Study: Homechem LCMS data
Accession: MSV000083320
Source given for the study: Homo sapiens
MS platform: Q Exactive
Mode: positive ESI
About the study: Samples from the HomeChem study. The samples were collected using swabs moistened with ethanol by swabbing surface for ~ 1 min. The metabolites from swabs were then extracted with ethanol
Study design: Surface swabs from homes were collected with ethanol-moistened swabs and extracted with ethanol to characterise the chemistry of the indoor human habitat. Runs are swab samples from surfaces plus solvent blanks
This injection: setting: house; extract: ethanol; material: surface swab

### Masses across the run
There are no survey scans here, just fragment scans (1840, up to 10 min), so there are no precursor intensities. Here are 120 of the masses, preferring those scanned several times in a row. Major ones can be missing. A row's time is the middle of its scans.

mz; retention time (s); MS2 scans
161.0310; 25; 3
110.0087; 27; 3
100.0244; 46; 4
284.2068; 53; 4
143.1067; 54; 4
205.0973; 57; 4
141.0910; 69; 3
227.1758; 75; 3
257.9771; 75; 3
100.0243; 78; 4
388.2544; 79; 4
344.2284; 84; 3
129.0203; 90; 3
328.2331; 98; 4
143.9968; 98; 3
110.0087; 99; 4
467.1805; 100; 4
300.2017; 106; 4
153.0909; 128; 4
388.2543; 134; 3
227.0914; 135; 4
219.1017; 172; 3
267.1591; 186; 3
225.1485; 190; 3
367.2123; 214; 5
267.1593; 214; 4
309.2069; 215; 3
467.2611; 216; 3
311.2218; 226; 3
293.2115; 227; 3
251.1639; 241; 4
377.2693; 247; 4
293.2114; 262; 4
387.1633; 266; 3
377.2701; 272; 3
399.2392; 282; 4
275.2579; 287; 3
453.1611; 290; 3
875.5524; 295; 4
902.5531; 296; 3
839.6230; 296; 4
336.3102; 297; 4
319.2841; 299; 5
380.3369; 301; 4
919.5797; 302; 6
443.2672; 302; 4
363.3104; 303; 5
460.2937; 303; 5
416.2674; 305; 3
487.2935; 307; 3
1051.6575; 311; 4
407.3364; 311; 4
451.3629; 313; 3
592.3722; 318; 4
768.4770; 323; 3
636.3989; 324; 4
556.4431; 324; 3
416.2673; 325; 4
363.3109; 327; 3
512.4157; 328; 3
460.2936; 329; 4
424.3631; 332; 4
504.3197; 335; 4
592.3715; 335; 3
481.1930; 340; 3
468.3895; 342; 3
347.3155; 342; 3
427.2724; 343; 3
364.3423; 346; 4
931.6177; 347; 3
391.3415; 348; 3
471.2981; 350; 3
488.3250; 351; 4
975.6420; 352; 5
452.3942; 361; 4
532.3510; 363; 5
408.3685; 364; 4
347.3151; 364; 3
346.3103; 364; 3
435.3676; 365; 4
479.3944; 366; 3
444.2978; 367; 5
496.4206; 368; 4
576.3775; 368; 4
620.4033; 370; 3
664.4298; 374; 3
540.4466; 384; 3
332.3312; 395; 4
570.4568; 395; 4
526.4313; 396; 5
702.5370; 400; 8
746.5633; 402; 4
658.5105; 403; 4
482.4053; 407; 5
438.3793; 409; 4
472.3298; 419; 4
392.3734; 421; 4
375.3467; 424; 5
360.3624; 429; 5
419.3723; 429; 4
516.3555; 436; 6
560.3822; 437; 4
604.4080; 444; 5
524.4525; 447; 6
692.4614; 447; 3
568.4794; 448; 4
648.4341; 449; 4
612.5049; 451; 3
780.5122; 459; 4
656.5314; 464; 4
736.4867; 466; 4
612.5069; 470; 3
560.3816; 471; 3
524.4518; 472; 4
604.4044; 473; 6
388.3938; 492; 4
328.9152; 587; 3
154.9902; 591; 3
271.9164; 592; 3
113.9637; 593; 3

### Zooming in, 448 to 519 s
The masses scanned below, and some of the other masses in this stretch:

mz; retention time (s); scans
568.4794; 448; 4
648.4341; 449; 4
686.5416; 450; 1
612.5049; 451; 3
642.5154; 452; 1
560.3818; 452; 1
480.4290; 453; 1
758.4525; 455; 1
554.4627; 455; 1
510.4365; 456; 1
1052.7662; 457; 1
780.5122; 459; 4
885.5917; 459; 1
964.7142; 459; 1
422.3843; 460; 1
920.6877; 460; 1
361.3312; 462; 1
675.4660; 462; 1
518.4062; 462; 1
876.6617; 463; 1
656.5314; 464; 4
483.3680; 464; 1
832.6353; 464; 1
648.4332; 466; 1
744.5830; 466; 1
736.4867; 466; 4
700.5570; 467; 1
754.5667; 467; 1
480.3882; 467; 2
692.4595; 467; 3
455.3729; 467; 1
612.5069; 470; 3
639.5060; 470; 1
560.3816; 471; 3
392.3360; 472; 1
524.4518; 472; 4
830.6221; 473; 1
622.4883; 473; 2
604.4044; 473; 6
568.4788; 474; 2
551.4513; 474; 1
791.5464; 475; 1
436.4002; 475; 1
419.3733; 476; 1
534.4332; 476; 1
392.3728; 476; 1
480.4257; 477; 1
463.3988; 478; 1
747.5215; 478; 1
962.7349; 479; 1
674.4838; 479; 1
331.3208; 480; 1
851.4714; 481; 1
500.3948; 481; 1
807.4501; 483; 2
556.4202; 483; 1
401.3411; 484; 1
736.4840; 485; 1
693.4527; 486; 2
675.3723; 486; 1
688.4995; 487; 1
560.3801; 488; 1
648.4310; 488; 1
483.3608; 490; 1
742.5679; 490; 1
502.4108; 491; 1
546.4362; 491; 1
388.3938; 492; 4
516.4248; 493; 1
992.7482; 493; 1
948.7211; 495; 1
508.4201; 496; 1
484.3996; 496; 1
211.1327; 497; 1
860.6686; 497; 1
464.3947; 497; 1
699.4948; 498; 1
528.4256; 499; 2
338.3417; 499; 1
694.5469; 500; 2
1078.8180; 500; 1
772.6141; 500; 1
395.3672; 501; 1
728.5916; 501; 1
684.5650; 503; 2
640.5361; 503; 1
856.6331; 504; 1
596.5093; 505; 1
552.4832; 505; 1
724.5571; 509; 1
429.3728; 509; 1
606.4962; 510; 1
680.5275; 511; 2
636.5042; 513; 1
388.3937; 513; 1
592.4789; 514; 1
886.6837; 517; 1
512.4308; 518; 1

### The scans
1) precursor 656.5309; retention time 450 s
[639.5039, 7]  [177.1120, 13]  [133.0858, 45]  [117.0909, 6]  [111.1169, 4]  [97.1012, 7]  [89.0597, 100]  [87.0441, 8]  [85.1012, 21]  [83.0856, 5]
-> Ion formula C34H74NO10+; adduct and structure open. (p = 1.00). Likely class: Organooxygen compounds.
Fragment ions: 83.0856 C6H11+; 85.1012 C6H13+; 87.0441 C4H7O2+; 97.1012 C7H13+; 111.1169 C8H15+; 117.0909 C6H13O2+; 639.5039 C34H71O10+

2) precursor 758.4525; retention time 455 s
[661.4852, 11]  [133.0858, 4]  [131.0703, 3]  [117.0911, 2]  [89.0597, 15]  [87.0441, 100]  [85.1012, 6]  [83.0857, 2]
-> Candidate ion formulas, none certain: C39H70NO9P2+, score 0.35. Small ions: 89.0597 C4H9O2+, 87.0441 C4H7O2+, 85.1012 C6H13+.

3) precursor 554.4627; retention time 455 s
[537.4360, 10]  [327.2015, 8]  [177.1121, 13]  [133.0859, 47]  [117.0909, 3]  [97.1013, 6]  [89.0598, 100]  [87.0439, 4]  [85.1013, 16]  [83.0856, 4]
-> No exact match. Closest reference: Polidocanol, CCCCCCCCCCCCOCCOCCOCCOCCOCCOCCOCCOCCOCCO ([M+NH4]+ 600.4681), shifted by -46.0055 (-CH2O2). Ion C29H64NO8+, neutral C29H60O8. The scaffold is a hypothesis.
Fragment ions: 83.0856 C6H11+; 85.1013 C6H13+; 87.0439 C4H7O2+; 97.1013 C7H13+; 117.0909 C6H13O2+; 327.2015 C14H31O8+; 537.4360 C29H61O8+

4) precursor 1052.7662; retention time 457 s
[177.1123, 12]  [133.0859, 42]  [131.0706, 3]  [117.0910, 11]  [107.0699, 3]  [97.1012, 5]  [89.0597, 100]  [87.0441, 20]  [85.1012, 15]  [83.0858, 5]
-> Tentatively CCCCCCCCCCCCCCCCOCCOCCOCCOCCOCCOCCOCCOCCOCCOCCOCCOCCOCCOCCOCCOCCOCCOCCO or a related isomer (C52H106O19, [M+NH4]+). (p = 0.68). Likely class: Organooxygen compounds.
Fragment ions: 83.0858 C6H11+; 85.1012 C6H13+; 87.0441 C4H7O2+; 89.0597 C4H9O2+; 97.1012 C7H13+; 117.0910 C6H13O2+; 177.1123 C8H17O4+

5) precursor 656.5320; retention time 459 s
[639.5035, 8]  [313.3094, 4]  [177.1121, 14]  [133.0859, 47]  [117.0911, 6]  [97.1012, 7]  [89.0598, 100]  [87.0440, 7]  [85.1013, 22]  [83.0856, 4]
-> Ion formula C34H74NO10+; adduct and structure open. (p = 1.00). Likely class: Organooxygen compounds.
Fragment ions: 85.1013 C6H13+; 87.0440 C4H7O2+; 97.1012 C7H13+; 117.0911 C6H13O2+; 313.3094 C20H41O2+; 639.5035 C34H71O10+

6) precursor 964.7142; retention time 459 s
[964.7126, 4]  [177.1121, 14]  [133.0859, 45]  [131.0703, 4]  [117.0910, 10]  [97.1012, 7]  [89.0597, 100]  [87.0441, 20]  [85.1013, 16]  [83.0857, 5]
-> C48H102NO17+; most likely C48H98O17 as [M+NH4]+. No structure assigned. (p = 0.96).
Fragment ions: 83.0857 C6H11+; 85.1013 C6H13+; 87.0441 C4H7O2+; 89.0597 C4H9O2+; 97.1012 C7H13+; 117.0910 C6H13O2+; 131.0703 C6H11O3+; 177.1121 C8H17O4+; 964.7126 precursor

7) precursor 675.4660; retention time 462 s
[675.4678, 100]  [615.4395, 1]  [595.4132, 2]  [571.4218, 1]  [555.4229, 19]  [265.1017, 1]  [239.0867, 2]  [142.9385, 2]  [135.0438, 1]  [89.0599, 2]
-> C34H68NaO11+; most likely C34H68O11 as [M+Na]+. No structure assigned. This ion alone may not settle the call. (p = 0.73).
Fragment ions: 89.0599 C4H9O2+; 135.0438 C8H7O2+; 555.4229 C30H60NaO7+; 571.4218 C32H59O8+; 675.4678 precursor

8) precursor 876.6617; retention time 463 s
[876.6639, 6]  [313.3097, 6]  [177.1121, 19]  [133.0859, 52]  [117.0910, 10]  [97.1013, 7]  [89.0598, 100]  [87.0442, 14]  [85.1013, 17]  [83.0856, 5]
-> C44H94NO15+; most likely C44H90O15 as [M+NH4]+. No structure assigned. (p = 0.96). Likely class: Organooxygen compounds.
Chance of each structure for C44H90O15 [M+NH4]+: CCCCCCCCCCCCCCCCOCCOCCOCCOCCOCCOCCOCCOCCOCCOCCOCCOCCOCCOCCO (0.43); none of these (0.57)
Fragment ions: 83.0856 C6H11+; 85.1013 C6H13+; 87.0442 C4H7O2+; 89.0598 C4H9O2+; 97.1013 C7H13+; 117.0910 C6H13O2+; 177.1121 C8H17O4+; 313.3097 C20H41O2+; 876.6639 precursor

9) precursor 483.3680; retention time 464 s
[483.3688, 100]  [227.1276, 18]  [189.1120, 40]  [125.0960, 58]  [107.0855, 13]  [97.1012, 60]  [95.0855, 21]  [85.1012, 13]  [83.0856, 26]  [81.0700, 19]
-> Formula only (level 4): ion C28H51O6+; adduct uncertain.
Fragment ions: 81.0700 C6H9+; 83.0856 C6H11+; 85.1012 C6H13+; 95.0855 C7H11+; 97.1012 C7H13+; 107.0855 C8H11+; 125.0960 C8H13O+; 189.1120 C9H17O4+; 227.1276 C12H19O4+; 483.3688 precursor

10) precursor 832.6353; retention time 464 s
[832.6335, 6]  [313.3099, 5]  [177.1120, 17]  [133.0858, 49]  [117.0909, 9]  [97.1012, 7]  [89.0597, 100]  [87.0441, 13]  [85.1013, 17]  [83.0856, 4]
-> C42H90NO14+; most likely C42H86O14 as [M+NH4]+. No structure assigned. (p = 0.96). Likely class: Organooxygen compounds.
Fragment ions: 83.0856 C6H11+; 85.1013 C6H13+; 87.0441 C4H7O2+; 89.0597 C4H9O2+; 97.1012 C7H13+; 117.0909 C6H13O2+; 177.1120 C8H17O4+; 313.3099 C20H41O2+; 832.6335 precursor

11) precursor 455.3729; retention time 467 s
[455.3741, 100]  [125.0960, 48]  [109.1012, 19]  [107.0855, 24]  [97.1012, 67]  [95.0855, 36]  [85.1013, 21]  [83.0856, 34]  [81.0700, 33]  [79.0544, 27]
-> Ion formula C27H51O5+; adduct and structure open. This ion alone may not settle the call. (p = 0.93).
Fragment ions: 79.0544 C6H7+; 81.0700 C6H9+; 83.0856 C6H11+; 85.1013 C6H13+; 95.0855 C7H11+; 97.1012 C7H13+; 107.0855 C8H11+; 109.1012 C8H13+; 125.0960 C8H13O+; 455.3741 precursor

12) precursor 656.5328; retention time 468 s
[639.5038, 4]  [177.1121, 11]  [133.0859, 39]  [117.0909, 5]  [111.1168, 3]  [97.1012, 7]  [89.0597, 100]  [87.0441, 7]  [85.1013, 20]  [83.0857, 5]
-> Ion formula C34H74NO10+; adduct and structure open. (p = 1.00). Likely class: Organooxygen compounds.
Fragment ions: 83.0857 C6H11+; 85.1013 C6H13+; 87.0441 C4H7O2+; 97.1012 C7H13+; 117.0909 C6H13O2+; 639.5038 C34H71O10+

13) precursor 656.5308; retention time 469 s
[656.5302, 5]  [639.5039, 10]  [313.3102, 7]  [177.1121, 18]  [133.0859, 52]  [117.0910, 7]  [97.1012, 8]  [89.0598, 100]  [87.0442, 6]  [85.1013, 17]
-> Ion formula C34H74NO10+; adduct and structure open. (p = 1.00). Likely class: Organooxygen compounds.
Fragment ions: 85.1013 C6H13+; 87.0442 C4H7O2+; 97.1012 C7H13+; 117.0910 C6H13O2+; 313.3102 C20H41O2+; 639.5039 C34H71O10+; 656.5302 precursor

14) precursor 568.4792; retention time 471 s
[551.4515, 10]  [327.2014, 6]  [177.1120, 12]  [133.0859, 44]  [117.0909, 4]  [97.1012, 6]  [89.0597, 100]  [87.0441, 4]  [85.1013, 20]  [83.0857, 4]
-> Tentatively CCCCCCCCCCCCCCCCOCCOCCOCCOCCOCCOCCOCCO or a related isomer (C30H62O8, [M+NH4]+). (p = 0.70). Likely class: Organooxygen compounds.
Fragment ions: 83.0857 C6H11+; 85.1013 C6H13+; 97.1012 C7H13+; 117.0909 C6H13O2+; 327.2014 C14H31O8+; 551.4515 C30H63O8+

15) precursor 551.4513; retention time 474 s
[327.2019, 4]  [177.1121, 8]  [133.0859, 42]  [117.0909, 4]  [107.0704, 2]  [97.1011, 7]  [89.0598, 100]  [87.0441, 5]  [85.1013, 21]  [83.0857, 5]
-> Elutes with scan 14, and the two masses fit one molecule, C30H62O8, as [M+NH4]+ there and [M+H]+ here. The ion is then C30H63O8+.
Fragment ions: 83.0857 C6H11+; 85.1013 C6H13+; 87.0441 C4H7O2+; 97.1011 C7H13+

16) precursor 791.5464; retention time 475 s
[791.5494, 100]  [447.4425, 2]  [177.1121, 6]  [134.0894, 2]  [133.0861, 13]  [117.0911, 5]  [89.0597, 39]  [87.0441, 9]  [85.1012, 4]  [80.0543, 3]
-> Tentative composition C40H80NaO13+. This ion alone may not settle the call. (p = 0.61).
Fragment ions: 85.1012 C6H13+; 87.0441 C4H7O2+; 89.0597 C4H9O2+; 117.0911 C6H13O2+; 177.1121 C8H17O4+; 791.5494 precursor

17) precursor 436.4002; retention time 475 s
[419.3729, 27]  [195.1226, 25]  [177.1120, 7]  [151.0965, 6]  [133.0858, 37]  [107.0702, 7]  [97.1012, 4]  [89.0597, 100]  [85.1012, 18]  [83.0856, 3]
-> [M+NH4]+ of C24H50O5; probably 2-[2-[2-(2-hexadecoxyethoxy)ethoxy]ethoxy]ethanol, CCCCCCCCCCCCCCCCOCCOCCOCCOCCO or a near isomer. (p = 0.73). Likely class: Organooxygen compounds.
Fragment ions: 85.1012 C6H13+; 97.1012 C7H13+; 107.0702 C4H11O3+; 151.0965 C6H15O4+; 195.1226 C8H19O5+; 419.3729 C24H51O5+

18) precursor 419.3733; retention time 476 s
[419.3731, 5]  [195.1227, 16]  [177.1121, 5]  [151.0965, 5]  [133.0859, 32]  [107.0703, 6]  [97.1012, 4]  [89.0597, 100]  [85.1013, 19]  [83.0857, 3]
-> Elutes with scan 17, and together they fit one molecule, C24H50O5, as [M+NH4]+ there and [M+H]+ here. That would make the ion C24H51O5+.
Fragment ions: 85.1013 C6H13+; 97.1012 C7H13+; 107.0703 C4H11O3+; 151.0965 C6H15O4+; 195.1227 C8H19O5+; 419.3731 precursor

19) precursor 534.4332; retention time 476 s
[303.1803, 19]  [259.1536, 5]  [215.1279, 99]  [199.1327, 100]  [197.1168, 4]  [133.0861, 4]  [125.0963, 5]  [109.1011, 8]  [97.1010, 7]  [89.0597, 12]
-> Small ions: 125.0963 C8H13O+, 109.1011 C8H13+, 97.1010 C7H13+, 89.0597 C4H9O2+.

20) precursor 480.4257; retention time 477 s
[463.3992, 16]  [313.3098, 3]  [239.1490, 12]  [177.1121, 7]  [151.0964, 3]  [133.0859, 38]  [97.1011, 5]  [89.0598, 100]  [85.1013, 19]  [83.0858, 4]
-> Tentatively 2-[2-[2-[2-(2-hexadecoxyethoxy)ethoxy]ethoxy]ethoxy]ethanol, CCCCCCCCCCCCCCCCOCCOCCOCCOCCOCCO or a related isomer (C26H54O6, [M+NH4]+). (p = 0.56).
Fragment ions: 85.1013 C6H13+; 97.1011 C7H13+; 239.1490 C10H23O6+; 463.3992 C26H55O6+

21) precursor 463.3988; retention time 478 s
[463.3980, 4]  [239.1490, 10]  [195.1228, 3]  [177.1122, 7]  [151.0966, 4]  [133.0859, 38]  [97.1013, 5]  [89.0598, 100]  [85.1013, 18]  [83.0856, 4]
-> Appears at about the same time as scan 20, and together they fit one molecule, C26H54O6, as [M+NH4]+ there and [M+H]+ here. That would make the ion C26H55O6+.
Fragment ions: 83.0856 C6H11+; 85.1013 C6H13+; 97.1013 C7H13+; 239.1490 C10H23O6+; 463.3980 precursor

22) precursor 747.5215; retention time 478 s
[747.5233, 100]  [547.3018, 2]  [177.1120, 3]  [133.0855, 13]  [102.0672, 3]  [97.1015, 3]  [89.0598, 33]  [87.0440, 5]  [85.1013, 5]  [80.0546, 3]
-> Small ions: 97.1015 C7H13+, 89.0598 C4H9O2+, 87.0440 C4H7O2+, 85.1013 C6H13+.

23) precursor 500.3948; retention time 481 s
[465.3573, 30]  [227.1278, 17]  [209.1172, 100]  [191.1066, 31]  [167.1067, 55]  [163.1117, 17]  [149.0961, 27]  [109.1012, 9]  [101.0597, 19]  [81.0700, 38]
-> Ion formula C28H54NO6+; adduct and structure open. (p = 1.00).
Fragment ions: 81.0700 C6H9+; 101.0597 C5H9O2+; 109.1012 C8H13+; 149.0961 C10H13O+; 163.1117 C11H15O+; 167.1067 C10H15O2+; 191.1066 C12H15O2+; 209.1172 C12H17O3+; 227.1278 C12H19O4+; 465.3573 C28H49O5+

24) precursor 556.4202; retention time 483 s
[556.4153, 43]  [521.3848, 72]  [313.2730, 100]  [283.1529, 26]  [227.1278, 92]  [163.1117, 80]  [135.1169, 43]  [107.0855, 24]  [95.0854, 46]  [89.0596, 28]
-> C31H58NO7+; most likely C31H54O7 as [M+NH4]+. No structure assigned. (p = 0.97). Likely class: Glycerolipids.
Fragment ions: 95.0854 C7H11+; 107.0855 C8H11+; 135.1169 C10H15+; 163.1117 C11H15O+; 227.1278 C12H19O4+; 313.2730 C19H37O3+; 521.3848 C31H53O6+; 556.4153 precursor

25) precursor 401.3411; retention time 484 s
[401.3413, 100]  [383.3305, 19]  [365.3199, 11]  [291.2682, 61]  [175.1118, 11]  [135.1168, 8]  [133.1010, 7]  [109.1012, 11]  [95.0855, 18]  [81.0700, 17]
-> C27H45O2+; most likely C27H44O2 as [M+H]+. No structure assigned. (p = 0.90). Likely class: Steroids and steroid derivatives.
Chance of each structure for C27H44O2 [M+H]+: 7-Oxocholesterol, CC(C)CCCC(C)C1CCC2C3C(=O)C=C4CC(O)CCC4(C)C3CCC12C (0.37); CC(C)CCCC(C)C1CCC2C3C(=O)C=C4CCCC(O)C4(C)C3CCC12C (0.04); alfacalcidol, C=C1C(=CC=C2CCCC3(C)C2CCC3C(C)CCCC(C)C)CC(O)CC1O (0.04); CC(C)CCCC(C)C1CCC2C3C(C=O)=C4CC(O)CCC4(C)C3CCC12C (0.03); none of these (0.52)
Fragment ions: 81.0700 C6H9+; 95.0855 C7H11+; 109.1012 C8H13+; 135.1168 C10H15+; 175.1118 C12H15O+; 291.2682 C20H35O+; 365.3199 C27H41+; 383.3305 C27H43O+; 401.3413 precursor

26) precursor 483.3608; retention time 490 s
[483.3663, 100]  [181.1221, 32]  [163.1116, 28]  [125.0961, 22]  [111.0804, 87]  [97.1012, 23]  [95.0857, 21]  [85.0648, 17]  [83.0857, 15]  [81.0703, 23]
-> Small ions: 163.1116 C11H15O+, 125.0961 C8H13O+, 111.0804 C7H11O+, 97.1012 C7H13+, 95.0857 C7H11+, 85.0648 C5H9O+, 83.0857 C6H11+, 81.0703 C6H9+.

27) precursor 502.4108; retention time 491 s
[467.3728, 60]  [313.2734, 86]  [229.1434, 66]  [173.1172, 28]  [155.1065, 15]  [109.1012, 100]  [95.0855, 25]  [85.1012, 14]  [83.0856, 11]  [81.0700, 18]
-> Tentative composition C28H56NO6+.
Fragment ions: 81.0700 C6H9+; 83.0856 C6H11+; 85.1012 C6H13+; 95.0855 C7H11+; 109.1012 C8H13+; 155.1065 C9H15O2+; 173.1172 C9H17O3+; 229.1434 C12H21O4+; 313.2734 C19H37O3+; 467.3728 C28H51O5+

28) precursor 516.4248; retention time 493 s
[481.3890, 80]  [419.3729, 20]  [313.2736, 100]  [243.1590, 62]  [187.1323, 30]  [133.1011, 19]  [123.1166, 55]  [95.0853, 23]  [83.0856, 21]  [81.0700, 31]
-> Tentative composition C29H58NO6+.
Fragment ions: 81.0700 C6H9+; 83.0856 C6H11+; 95.0853 C7H11+; 123.1166 C9H15+; 187.1323 C10H19O3+; 243.1590 C13H23O4+; 313.2736 C19H37O3+; 419.3729 C24H51O5+; 481.3890 C29H53O5+

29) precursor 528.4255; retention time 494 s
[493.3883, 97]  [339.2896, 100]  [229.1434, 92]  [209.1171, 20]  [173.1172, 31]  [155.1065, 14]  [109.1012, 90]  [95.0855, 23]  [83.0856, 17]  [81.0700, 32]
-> C30H58NO6+; most likely C30H54O6 as [M+NH4]+. No structure assigned. (p = 0.98). Likely class: Glycerolipids.
Fragment ions: 81.0700 C6H9+; 83.0856 C6H11+; 95.0855 C7H11+; 109.1012 C8H13+; 155.1065 C9H15O2+; 173.1172 C9H17O3+; 209.1171 C12H17O3+; 229.1434 C12H21O4+; 339.2896 C21H39O3+; 493.3883 C30H53O5+

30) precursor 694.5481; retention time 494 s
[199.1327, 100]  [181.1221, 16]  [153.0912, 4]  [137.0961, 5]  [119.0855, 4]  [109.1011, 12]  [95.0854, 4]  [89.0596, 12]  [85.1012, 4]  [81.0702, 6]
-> Tentative composition C37H76NO10+. This ion alone may not settle the call. (p = 0.58).
Fragment ions: 81.0702 C6H9+; 95.0854 C7H11+; 109.1011 C8H13+; 137.0961 C9H13O+; 153.0912 C9H13O2+; 181.1221 C11H17O2+; 199.1327 C11H19O3+

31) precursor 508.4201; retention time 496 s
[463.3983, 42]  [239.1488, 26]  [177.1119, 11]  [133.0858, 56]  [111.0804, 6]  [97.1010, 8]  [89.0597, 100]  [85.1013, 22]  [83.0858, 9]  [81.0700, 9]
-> C27H58NO7+; most likely C27H54O7 as [M+NH4]+. No structure assigned. (p = 0.79).
Fragment ions: 81.0700 C6H9+; 83.0858 C6H11+; 85.1013 C6H13+; 97.1010 C7H13+; 111.0804 C7H11O+; 239.1488 C10H23O6+; 463.3983 C26H55O6+

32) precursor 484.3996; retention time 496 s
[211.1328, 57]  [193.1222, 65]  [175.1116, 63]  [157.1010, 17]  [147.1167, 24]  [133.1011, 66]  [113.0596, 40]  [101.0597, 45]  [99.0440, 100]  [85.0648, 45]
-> Ion formula C28H54NO5+; adduct and structure open. (p = 0.96).
Fragment ions: 85.0648 C5H9O+; 99.0440 C5H7O2+; 101.0597 C5H9O2+; 113.0596 C6H9O2+; 147.1167 C11H15+; 157.1010 C12H13+; 175.1116 C12H15O+; 193.1222 C12H17O2+; 211.1328 C12H19O3+

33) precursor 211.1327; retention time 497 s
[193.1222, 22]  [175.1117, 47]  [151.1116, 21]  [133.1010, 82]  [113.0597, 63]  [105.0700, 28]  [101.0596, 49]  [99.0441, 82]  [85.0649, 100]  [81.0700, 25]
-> Ion formula C12H19O3+; adduct and structure open. (p = 1.00).
Fragment ions: 81.0700 C6H9+; 85.0649 C5H9O+; 99.0441 C5H7O2+; 101.0596 C5H9O2+; 105.0700 C8H9+; 113.0597 C6H9O2+; 151.1116 C10H15O+; 175.1117 C12H15O+; 193.1222 C12H17O2+

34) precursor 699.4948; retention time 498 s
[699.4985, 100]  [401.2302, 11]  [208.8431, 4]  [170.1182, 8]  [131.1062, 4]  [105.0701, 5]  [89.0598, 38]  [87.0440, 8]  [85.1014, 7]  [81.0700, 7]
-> Small ions: 131.1062 C7H15O2+, 105.0701 C8H9+, 89.0598 C4H9O2+, 87.0440 C4H7O2+, 85.1014 C6H13+, 81.0700 C6H9+.

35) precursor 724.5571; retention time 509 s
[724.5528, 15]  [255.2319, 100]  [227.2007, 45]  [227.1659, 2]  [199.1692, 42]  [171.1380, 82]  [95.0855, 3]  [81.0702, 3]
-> C38H78NO11+; most likely C38H74O11 as [M+NH4]+. No structure assigned. (p = 0.97). Likely class: Glycerolipids.
Chance of each structure for C38H74O11 [M+NH4]+: CCCCCCCCCCCCCC(=O)OCCOCCOCCOCCOCCOCCOCCOCCOC(=O)CCCCCCC (in silico) (0.18); CCCCCCCCCCCC(=O)OCCOCCOCCOCCOCCOCCOCCOCCOC(=O)CCCCCCCCC (0.04); none of these (0.78)
Fragment ions: 171.1380 C10H19O2+; 199.1692 C12H23O2+; 227.2007 C14H27O2+; 255.2319 C16H31O2+; 724.5528 precursor

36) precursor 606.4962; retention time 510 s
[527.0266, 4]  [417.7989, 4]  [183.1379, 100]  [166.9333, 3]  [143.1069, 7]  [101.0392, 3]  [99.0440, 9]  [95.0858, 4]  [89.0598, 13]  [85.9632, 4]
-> Small ions: 143.1069 C8H15O2+, 99.0440 C5H7O2+, 89.0598 C4H9O2+.

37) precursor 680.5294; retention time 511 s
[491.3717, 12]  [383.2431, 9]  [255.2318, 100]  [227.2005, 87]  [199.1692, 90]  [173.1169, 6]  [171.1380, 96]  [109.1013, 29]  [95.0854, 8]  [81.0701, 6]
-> C36H74NO10+; most likely C36H70O10 as [M+NH4]+. No structure assigned. (p = 0.95).
Chance of each structure for C36H70O10 [M+NH4]+: CCCCCCCCCCCCCC(=O)OCCOCCOCCOCCOCCOCCOCCOC(=O)CCCCCCC (in silico) (0.20); none of these (0.80)
Fragment ions: 81.0701 C6H9+; 95.0854 C7H11+; 109.1013 C8H13+; 171.1380 C10H19O2+; 173.1169 C9H17O3+; 199.1692 C12H23O2+; 227.2005 C14H27O2+; 255.2318 C16H31O2+

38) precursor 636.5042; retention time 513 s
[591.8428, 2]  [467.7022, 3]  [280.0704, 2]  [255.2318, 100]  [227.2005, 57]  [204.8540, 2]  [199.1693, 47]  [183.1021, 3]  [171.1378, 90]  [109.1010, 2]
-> C34H70NO9+; most likely C34H66O9 as [M+NH4]+. No structure assigned. (p = 0.97).
Chance of each structure for C34H66O9 [M+NH4]+: CCCCCCCCCCCCCC(=O)OCCOCCOCCOCCOCCOCCOC(=O)CCCCCCC (in silico) (0.20); CCCCCCCCCCCC(=O)OCCOCCOCCOCCOCCOCCOC(=O)CCCCCCCCC (0.03); none of these (0.77)
Fragment ions: 171.1378 C10H19O2+; 199.1693 C12H23O2+; 227.2005 C14H27O2+; 255.2318 C16H31O2+

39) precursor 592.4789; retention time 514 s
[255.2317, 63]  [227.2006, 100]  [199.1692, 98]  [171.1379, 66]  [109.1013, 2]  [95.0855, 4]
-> C32H66NO8+; most likely C32H62O8 as [M+NH4]+. No structure assigned. (p = 0.93). Likely class: Glycerolipids.
Chance of each structure for C32H62O8 [M+NH4]+: CCCCCCCCCCCCCC(=O)OCCOCCOCCOCCOCCOC(=O)CCCCCCC (in silico) (0.20); CCCCCCCCCCCC(=O)OCCOCCOCCOCCOCCOC(=O)CCCCCCCCC (0.04); none of these (0.76)
Fragment ions: 171.1379 C10H19O2+; 199.1692 C12H23O2+; 227.2006 C14H27O2+; 255.2317 C16H31O2+

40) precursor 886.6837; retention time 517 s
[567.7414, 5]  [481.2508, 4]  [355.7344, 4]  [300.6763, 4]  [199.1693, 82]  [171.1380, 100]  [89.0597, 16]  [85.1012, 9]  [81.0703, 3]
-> Small ions: 171.1380 C10H19O2+, 89.0597 C4H9O2+, 85.1012 C6H13+.

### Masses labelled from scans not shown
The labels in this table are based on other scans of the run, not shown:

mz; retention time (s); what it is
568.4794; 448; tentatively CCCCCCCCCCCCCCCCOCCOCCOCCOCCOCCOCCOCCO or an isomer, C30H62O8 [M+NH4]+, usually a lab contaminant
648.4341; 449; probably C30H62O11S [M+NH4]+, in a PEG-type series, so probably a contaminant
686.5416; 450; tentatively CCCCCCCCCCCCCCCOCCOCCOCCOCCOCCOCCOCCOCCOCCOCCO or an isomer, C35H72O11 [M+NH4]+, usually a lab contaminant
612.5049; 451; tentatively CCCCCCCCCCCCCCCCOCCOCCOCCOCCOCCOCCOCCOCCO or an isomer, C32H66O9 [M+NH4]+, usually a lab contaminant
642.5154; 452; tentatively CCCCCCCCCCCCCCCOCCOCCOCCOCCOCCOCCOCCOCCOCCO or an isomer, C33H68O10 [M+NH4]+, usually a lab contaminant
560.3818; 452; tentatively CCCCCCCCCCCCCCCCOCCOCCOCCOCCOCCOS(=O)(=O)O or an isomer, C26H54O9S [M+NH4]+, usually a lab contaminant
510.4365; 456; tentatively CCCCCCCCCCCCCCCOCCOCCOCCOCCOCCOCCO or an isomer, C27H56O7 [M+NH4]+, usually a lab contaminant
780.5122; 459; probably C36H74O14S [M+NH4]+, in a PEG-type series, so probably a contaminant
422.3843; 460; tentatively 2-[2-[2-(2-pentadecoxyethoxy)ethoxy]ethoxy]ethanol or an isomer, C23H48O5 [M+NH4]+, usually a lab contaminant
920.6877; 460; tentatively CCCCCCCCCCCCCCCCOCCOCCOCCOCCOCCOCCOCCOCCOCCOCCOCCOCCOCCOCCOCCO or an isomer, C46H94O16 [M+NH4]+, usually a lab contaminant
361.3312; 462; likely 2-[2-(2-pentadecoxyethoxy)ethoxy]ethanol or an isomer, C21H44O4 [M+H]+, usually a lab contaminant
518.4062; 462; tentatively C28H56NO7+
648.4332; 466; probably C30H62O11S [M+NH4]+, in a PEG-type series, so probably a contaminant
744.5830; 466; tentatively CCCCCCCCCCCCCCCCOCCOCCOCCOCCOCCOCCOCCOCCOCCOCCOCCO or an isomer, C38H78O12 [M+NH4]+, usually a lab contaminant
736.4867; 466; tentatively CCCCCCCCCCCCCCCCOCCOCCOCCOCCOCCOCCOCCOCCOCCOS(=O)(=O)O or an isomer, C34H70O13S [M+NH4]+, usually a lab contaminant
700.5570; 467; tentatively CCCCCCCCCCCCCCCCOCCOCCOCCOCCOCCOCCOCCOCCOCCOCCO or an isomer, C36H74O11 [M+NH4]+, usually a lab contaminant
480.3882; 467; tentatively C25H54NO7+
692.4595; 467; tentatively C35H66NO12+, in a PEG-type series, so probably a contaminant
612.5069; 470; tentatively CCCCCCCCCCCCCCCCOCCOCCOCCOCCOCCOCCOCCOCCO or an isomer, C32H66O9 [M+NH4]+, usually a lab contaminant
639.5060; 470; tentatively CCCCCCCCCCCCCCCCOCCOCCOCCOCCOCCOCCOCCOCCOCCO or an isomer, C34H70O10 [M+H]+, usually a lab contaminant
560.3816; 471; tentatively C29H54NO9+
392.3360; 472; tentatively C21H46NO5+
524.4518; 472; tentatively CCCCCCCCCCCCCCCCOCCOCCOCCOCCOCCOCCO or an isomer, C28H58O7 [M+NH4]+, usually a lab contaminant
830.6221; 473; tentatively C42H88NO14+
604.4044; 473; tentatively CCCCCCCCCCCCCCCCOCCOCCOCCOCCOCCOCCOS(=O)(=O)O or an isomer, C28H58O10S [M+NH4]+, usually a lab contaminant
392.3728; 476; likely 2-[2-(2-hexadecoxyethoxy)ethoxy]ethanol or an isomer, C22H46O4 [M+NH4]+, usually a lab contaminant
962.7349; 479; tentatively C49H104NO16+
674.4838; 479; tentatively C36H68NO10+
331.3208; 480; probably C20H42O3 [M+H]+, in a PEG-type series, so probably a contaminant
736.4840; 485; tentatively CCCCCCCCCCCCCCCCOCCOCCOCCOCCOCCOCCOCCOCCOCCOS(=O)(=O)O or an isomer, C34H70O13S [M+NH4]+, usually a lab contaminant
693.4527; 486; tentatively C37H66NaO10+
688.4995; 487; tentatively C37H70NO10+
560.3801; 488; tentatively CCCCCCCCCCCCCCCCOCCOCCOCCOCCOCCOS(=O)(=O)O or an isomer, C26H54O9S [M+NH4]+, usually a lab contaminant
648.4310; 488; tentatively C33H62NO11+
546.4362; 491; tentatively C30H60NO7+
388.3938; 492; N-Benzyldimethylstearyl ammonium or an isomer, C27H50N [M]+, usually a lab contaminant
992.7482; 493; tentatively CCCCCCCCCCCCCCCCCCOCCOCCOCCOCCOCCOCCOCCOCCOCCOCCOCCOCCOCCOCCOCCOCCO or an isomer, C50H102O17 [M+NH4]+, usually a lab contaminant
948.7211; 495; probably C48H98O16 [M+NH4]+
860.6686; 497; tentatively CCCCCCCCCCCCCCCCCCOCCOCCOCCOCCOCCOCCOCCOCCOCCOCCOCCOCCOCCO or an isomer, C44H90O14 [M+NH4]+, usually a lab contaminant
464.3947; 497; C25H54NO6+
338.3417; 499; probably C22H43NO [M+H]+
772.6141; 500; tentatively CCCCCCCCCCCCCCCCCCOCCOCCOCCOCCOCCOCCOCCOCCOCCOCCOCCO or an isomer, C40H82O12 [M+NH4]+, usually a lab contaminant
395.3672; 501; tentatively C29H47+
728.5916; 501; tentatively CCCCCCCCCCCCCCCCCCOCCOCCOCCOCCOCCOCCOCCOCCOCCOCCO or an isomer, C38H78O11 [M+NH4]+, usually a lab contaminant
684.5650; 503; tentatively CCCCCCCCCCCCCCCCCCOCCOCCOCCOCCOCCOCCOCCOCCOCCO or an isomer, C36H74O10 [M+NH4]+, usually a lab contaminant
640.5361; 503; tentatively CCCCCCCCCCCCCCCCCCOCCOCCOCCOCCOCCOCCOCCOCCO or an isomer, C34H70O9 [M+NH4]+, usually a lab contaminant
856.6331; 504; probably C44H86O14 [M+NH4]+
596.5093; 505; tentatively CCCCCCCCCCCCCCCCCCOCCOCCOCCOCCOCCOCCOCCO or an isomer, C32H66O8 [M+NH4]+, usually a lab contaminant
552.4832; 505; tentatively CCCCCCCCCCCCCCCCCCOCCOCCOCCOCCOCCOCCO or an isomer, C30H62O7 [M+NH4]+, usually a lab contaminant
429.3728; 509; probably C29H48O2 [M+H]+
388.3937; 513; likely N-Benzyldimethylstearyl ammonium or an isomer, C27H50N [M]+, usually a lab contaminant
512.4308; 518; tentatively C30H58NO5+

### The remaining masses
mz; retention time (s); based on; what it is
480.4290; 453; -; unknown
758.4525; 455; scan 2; unknown
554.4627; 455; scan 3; probably C29H60O8 [M+NH4]+, in a PEG-type series, so probably a contaminant
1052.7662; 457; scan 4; tentatively CCCCCCCCCCCCCCCCOCCOCCOCCOCCOCCOCCOCCOCCOCCOCCOCCOCCOCCOCCOCCOCCOCCOCCO or an isomer, C52H106O19 [M+NH4]+, usually a lab contaminant
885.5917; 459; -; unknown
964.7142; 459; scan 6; probably C48H98O17 [M+NH4]+, in a PEG-type series, so probably a contaminant
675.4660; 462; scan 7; probably C34H68O11 [M+Na]+
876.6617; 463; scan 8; probably C44H90O15 [M+NH4]+, in a PEG-type series, so probably a contaminant
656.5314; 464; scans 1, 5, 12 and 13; C34H74NO10+, in a PEG-type series, so probably a contaminant
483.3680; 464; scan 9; C28H51O6+
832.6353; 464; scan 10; probably C42H86O14 [M+NH4]+, in a PEG-type series, so probably a contaminant
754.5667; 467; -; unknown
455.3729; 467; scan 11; probably C27H51O5+
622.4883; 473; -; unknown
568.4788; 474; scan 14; tentatively CCCCCCCCCCCCCCCCOCCOCCOCCOCCOCCOCCOCCO or an isomer, C30H62O8 [M+NH4]+, usually a lab contaminant
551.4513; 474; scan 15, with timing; probably [M+H]+ of the molecule that gives 568.4788 (tentatively CCCCCCCCCCCCCCCCOCCOCCOCCOCCOCCOCCOCCO or an isomer), usually a lab contaminant
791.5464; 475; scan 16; tentatively C40H80NaO13+
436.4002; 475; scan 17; likely 2-[2-[2-(2-hexadecoxyethoxy)ethoxy]ethoxy]ethanol or an isomer, C24H50O5 [M+NH4]+, usually a lab contaminant
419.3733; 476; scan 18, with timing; probably [M+H]+ of the molecule that gives 436.4002 (C24H50O5), usually a lab contaminant
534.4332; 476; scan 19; unknown
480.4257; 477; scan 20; tentatively 2-[2-[2-[2-(2-hexadecoxyethoxy)ethoxy]ethoxy]ethoxy]ethanol or an isomer, C26H54O6 [M+NH4]+, usually a lab contaminant
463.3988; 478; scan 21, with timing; probably [M+H]+ of the molecule that gives 480.4257 (C26H54O6), usually a lab contaminant
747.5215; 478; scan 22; unknown
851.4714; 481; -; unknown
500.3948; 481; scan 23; C28H54NO6+
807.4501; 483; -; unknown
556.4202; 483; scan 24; probably C31H54O7 [M+NH4]+
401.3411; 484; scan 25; probably C27H44O2 [M+H]+
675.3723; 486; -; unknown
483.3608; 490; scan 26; unknown
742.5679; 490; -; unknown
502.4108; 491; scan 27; tentatively C28H56NO6+
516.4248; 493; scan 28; tentatively C29H58NO6+
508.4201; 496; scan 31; probably C27H54O7 [M+NH4]+
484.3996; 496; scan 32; C28H54NO5+
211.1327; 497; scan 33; C12H19O3+
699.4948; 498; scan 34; unknown
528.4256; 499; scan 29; probably C30H54O6 [M+NH4]+
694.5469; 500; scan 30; tentatively C37H76NO10+
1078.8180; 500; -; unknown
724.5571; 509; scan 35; probably C38H74O11 [M+NH4]+
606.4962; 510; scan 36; unknown
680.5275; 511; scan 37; probably C36H70O10 [M+NH4]+
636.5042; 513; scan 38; probably C34H66O9 [M+NH4]+
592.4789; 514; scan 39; probably C32H62O8 [M+NH4]+
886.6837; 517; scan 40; unknown

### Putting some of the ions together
- At 474 s, 2 masses probably come from one molecule, tentatively CCCCCCCCCCCCCCCCOCCOCCOCCOCCOCCOCCOCCO or an isomer (C30H62O8), usually a lab contaminant: 568.4788 [M+NH4]+ and 551.4513 [M+H]+.
- At 475 s, 2 masses probably come from one molecule, likely 2-[2-[2-(2-hexadecoxyethoxy)ethoxy]ethoxy]ethanol or an isomer (C24H50O5), usually a lab contaminant: 436.4002 [M+NH4]+ and 419.3733 [M+H]+.
- At 477 s, 2 masses probably come from one molecule, tentatively 2-[2-[2-[2-(2-hexadecoxyethoxy)ethoxy]ethoxy]ethoxy]ethanol or an isomer (C26H54O6), usually a lab contaminant: 480.4257 [M+NH4]+ and 463.3988 [M+H]+.